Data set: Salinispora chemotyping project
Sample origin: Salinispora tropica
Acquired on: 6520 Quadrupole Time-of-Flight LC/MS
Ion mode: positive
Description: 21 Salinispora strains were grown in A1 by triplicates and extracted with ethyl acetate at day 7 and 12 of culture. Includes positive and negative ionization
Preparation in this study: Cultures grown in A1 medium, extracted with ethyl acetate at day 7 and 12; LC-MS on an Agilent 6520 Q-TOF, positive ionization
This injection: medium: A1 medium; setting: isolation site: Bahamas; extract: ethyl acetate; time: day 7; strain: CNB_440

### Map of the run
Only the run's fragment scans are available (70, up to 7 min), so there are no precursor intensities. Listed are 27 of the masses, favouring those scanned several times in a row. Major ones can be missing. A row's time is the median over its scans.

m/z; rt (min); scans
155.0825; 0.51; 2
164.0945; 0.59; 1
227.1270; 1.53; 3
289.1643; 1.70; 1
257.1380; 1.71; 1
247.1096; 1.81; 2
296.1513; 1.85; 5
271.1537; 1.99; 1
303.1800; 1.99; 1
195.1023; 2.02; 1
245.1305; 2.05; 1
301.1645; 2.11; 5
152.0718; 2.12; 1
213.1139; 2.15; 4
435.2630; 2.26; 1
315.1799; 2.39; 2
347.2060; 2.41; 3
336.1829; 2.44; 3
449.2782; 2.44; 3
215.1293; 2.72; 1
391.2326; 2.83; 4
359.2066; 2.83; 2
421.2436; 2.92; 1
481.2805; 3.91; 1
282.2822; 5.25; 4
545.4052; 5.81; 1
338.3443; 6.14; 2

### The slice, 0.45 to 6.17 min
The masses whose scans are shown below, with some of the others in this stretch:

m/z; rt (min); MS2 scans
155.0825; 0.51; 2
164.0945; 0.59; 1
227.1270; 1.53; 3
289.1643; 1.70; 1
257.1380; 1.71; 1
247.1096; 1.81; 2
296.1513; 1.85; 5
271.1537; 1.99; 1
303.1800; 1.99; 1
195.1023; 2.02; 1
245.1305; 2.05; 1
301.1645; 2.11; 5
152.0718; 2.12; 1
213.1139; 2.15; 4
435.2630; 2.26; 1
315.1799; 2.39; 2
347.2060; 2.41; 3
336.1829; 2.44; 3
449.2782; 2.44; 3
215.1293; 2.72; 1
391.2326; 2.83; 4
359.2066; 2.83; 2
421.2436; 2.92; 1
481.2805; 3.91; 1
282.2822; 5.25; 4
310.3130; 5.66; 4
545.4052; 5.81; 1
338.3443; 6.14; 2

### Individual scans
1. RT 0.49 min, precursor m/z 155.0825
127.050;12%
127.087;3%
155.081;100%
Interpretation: Ion C7H11N2O2+, likely [M+H]+ of C7H10N2O2; structure open. A better scan would help confirm this. Confidence 0.72.
Chance of each structure for C7H10N2O2 [M+H]+:
- 11% THAZ, O=c1[nH]oc2c1CCNCC2
- 89% none of these
Fragment ions:
- 127.050 C5H7N2O2+ (C2H4 lost)
- 127.087 C6H11N2O+ (CO lost)
- 155.081 C7H11N2O2+ precursor

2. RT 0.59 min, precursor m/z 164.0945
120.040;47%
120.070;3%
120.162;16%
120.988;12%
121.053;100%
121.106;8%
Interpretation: Tentative composition C7H10N5+. A better scan would help confirm this. Some main peaks are unassigned, so the spectrum may be mixed.

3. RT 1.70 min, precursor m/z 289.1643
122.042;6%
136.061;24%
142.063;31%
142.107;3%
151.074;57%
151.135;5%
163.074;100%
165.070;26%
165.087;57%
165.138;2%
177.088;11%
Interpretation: Ion C10H21N6O4+, likely [M+H]+ of C10H20N6O4; structure open. A better scan would help confirm this. Confidence 0.72.
Chance of each structure for C10H20N6O4 [M+H]+:
- 24% COCNc1nc(NCOC)nc(N(CO)COC)n1
- 16% COCN(CO)c1nc(N)nc(N(COC)COC)n1
- 60% none of these
Fragment ions:
- 151.074 C7H9N3O+•
- 163.074 C8H9N3O+•
- 165.087 C5H13N2O4+

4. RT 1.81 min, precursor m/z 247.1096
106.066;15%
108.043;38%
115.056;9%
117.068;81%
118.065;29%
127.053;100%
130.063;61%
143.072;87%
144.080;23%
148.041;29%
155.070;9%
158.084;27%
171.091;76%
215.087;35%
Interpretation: Unassigned.

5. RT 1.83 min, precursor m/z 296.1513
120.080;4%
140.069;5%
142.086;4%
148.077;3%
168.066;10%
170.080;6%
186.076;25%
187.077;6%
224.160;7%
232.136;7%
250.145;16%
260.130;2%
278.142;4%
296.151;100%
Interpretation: Ion C15H22NO5+, likely [M+H]+ of C15H21NO5; structure open. Confidence 0.81.
Chance of each structure for C15H21NO5 [M+H]+:
- 17% CC12OC(=O)C1(C(O)C1C=CCCC1)NC(=O)C2CCO
- 7% CC12OCCC1C(=O)NC2(C(=O)O)C(O)C1C=CCCC1
- 76% none of these
Fragment ions:
- 120.080 C8H10N+
- 142.086 C7H12NO2+
- 168.066 C8H10NO3+
- 170.080 C8H12NO3+
- 186.076 C8H12NO4+
- 250.145 C14H20NO3+ (CH2O2 lost)
- 296.151 C15H22NO5+ precursor

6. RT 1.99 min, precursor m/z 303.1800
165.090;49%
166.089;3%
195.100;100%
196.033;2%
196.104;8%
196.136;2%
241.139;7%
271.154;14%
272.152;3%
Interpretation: Ion formula C11H23N6O4+; adduct and structure open. Confidence 0.90.
Fragment ions:
- 195.100 C9H13N3O2+•
- 241.139 C9H17N6O2+ (C2H6O2 lost)

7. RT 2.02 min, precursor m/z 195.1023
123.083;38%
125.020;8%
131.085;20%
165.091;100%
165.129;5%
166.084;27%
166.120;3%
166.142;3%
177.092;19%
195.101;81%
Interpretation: Ion formula C11H15O3+; adduct and structure open. Confidence 0.92.
Chance of each structure for C11H14O3 [M+H]+:
- 17% 3,4-dimethoxycinnamyl alcohol, COc1ccc(C=CCO)cc1OC
- 10% 6-hydroxy-8-methoxy-3-methylisochroman, COc1cc(O)cc2c1COC(C)C2
- 73% none of these
Fragment ions:
- 131.085 C10H11+ (CH2O2 + H2O lost)
- 165.091 C10H13O2+ (CH2O lost)
- 195.101 C11H15O3+ precursor

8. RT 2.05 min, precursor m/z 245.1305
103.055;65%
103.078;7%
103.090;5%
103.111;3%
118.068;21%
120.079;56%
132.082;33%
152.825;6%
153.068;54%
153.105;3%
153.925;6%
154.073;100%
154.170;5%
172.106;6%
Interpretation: [M+H]+ of C14H16N2O2; a weak lead is cyclo(L-Phe-D-Pro), O=C1NC(Cc2ccccc2)C(=O)N2CCCC12 or something close to it. A better scan would help confirm this. Confidence 0.60.
Fragment ions:
- 103.055 C8H7+
- 132.082 C9H10N+
- 154.073 C7H10N2O2+•

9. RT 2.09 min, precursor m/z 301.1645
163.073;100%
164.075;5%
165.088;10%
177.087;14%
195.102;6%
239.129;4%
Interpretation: Ion C11H21N6O4+, likely [M+H]+ of C11H20N6O4; structure open. Confidence 0.93.
Chance of each structure:
- 18% COCNc1nc(N(CO)COC)nc(N(CO)COC)n1 as [M+H-H2O]+
- 7% COCNc1nc(NC(C)=O)nc(N(COC)COC)n1 as [M+H]+
- 6% COCN(CO)c1nc(NCO)nc(N(COC)COC)n1 as [M+H-H2O]+
- 4% COCNc1nc(N(C)COC)nc(N(C=O)COC)n1 as [M+H]+
- 65% none of these
Fragment ions:
- 163.073 C6H7N6+
- 177.087 C6H13N2O4+

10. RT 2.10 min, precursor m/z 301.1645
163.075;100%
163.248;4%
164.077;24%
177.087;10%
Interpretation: Ion C11H21N6O4+, likely [M+H]+ of C11H20N6O4; structure open. A better scan would help confirm this. Confidence 0.88.
Chance of each structure:
- 15% COCNc1nc(N(CO)COC)nc(N(CO)COC)n1 as [M+H-H2O]+
- 6% COCNc1nc(NC(C)=O)nc(N(COC)COC)n1 as [M+H]+
- 5% COCN(CO)c1nc(NCO)nc(N(COC)COC)n1 as [M+H-H2O]+
- 3% COCNc1nc(N(C)COC)nc(N(C=O)COC)n1 as [M+H]+
- 71% none of these
Fragment ions:
- 177.087 C6H13N2O4+

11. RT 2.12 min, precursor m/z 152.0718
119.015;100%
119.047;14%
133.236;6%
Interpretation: Tentative composition C8H10NO2+. A better scan would help confirm this. Some main peaks are unassigned, so the spectrum may be mixed.

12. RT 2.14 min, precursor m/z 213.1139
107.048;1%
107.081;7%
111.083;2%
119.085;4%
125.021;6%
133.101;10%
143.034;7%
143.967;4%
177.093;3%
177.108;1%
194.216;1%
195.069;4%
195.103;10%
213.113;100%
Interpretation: Tentative composition C11H17O4+. This spectrum alone may not be enough to confirm it. Confidence 0.62.
Fragment ions:
- 107.048 C7H7O+
- 119.085 C9H11+ (C2H6O4 lost)
- 133.101 C10H13+ (CH4O4 lost)
- 143.034 C6H7O4+ (C5H10 lost)
- 195.103 C11H15O3+ (H2O lost)
- 213.113 C11H17O4+ precursor

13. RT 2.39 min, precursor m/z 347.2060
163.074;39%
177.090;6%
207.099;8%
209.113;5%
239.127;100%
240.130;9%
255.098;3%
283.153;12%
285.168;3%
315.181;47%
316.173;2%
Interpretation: Tentatively COCNc1nc(N(COC)COC)nc(N(COC)COC)n1 (C13H26N6O5, [M+H]+). Confidence 0.67.
Chance of each structure for C13H26N6O5 [M+H]+:
- 67% COCNc1nc(N(COC)COC)nc(N(COC)COC)n1
- 33% none of these
Fragment ions:
- 209.113 C7H17N2O5+
- 239.127 C11H17N3O3+•

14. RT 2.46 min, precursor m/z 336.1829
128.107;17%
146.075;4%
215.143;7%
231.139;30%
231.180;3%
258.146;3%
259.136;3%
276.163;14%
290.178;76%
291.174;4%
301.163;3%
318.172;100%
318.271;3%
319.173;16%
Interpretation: Tentative composition C18H26NO5+. A better scan would help confirm this.

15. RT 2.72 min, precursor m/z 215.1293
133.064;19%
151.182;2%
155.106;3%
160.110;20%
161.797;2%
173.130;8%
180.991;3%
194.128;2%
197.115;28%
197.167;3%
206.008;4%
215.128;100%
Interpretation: Tentative formulas, best first: C11H19O4+, score 0.90. Top candidate: [M+H]+ of C11H18O4. Assuming C11H19O4+: fragments: 197.115 C11H17O3+, 155.106 C9H15O2+, 133.064 C9H9O+.

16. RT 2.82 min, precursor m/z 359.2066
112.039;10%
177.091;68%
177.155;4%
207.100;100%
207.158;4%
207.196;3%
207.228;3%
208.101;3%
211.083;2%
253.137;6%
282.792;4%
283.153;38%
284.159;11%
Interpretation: Ion formula C14H27N6O5+; adduct and structure open. Confidence 0.97.
Fragment ions:
- 112.039 C5H6NO2+
- 207.158 C10H23O4+
- 284.159 C13H22N3O4+ (CH5N3O lost)

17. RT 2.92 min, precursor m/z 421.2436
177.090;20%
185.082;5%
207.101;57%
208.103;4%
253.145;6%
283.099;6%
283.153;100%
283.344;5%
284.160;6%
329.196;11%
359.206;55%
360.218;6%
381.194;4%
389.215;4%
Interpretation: [M+H]+ of C16H32N6O7, probably COCOCN(COC)c1nc(N(COC)COC)nc(N(COC)COC)n1. Confidence 0.73.
Chance of each structure for C16H32N6O7 [M+H]+:
- 73% COCOCN(COC)c1nc(N(COC)COC)nc(N(COC)COC)n1
- 27% none of these
Fragment ions:
- 177.090 C11H13O2+
- 207.101 C12H15O3+
- 283.099 C6H15N6O7+
- 284.160 C13H22N3O4+
- 329.196 C15H27N3O5+•

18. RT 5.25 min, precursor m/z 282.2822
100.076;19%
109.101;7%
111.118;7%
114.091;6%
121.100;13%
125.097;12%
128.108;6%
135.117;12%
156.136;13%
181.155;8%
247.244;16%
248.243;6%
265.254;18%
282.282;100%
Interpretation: Mass differences fit NH3 to 265.254, H2O + NH3 to 247.244.

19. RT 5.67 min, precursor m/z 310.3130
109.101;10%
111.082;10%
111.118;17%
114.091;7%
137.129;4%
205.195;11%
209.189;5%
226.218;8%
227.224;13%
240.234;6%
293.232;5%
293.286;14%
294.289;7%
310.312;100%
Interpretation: Ion formula C20H40NO+; adduct and structure open. A better scan would help confirm this.

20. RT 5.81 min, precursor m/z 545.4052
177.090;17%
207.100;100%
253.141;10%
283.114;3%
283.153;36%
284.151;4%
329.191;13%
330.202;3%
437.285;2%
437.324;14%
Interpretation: Ion C26H53N6O6+, likely [M+H]+ of C26H52N6O6; structure open. Confidence 0.80.
Chance of each structure for C26H52N6O6 [M+H]+:
- 22% CCCCCCCCCCCCOCN(COC)c1nc(N(COC)COC)nc(N(COC)COC)n1 (in silico)
- 78% none of these
Fragment ions:
- 177.090 C11H13O2+
- 207.100 C12H15O3+
- 329.191 C13H25N6O4+
- 437.324 C24H43N3O4+•

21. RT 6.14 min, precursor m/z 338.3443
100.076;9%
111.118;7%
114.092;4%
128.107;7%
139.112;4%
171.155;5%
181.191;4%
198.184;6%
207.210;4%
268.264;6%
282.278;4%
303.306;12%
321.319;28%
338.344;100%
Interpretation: Mass differences fit H2O + NH3 to 303.306. Fragments with one fitting formula: 114.092 C6H12NO+, 111.118 C8H15+.

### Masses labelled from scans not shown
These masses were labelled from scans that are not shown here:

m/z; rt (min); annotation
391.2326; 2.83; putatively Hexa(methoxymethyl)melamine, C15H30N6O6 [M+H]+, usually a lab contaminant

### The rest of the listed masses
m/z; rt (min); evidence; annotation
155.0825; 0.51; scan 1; probably C7H10N2O2 [M+H]+
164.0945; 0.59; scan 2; tentatively C7H10N5+ (the spectrum may be mixed)
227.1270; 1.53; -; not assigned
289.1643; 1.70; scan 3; probably C10H20N6O4 [M+H]+
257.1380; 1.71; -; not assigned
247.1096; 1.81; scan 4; not assigned
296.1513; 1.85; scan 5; probably C15H21NO5 [M+H]+
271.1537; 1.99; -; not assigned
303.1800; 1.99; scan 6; C11H23N6O4+
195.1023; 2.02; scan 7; C11H15O3+
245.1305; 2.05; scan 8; tentatively cyclo(L-Phe-D-Pro) or an isomer, C14H16N2O2 [M+H]+
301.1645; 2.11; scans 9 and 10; probably C11H20N6O4 [M+H]+
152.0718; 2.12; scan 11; tentatively C8H10NO2+ (the spectrum may be mixed)
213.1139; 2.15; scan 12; tentatively C11H17O4+
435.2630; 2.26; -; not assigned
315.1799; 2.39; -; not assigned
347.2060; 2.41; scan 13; tentatively COCNc1nc(N(COC)COC)nc(N(COC)COC)n1, C13H26N6O5 [M+H]+, usually a lab contaminant
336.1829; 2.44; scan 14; tentatively C18H26NO5+
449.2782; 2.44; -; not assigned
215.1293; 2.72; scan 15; not assigned
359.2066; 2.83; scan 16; C14H27N6O5+
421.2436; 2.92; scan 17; likely COCOCN(COC)c1nc(N(COC)COC)nc(N(COC)COC)n1, C16H32N6O7 [M+H]+, usually a lab contaminant
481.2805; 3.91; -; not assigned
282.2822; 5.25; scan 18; not assigned
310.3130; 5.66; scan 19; probably C20H40NO+
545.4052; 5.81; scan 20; probably C26H52N6O6 [M+H]+
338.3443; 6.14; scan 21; not assigned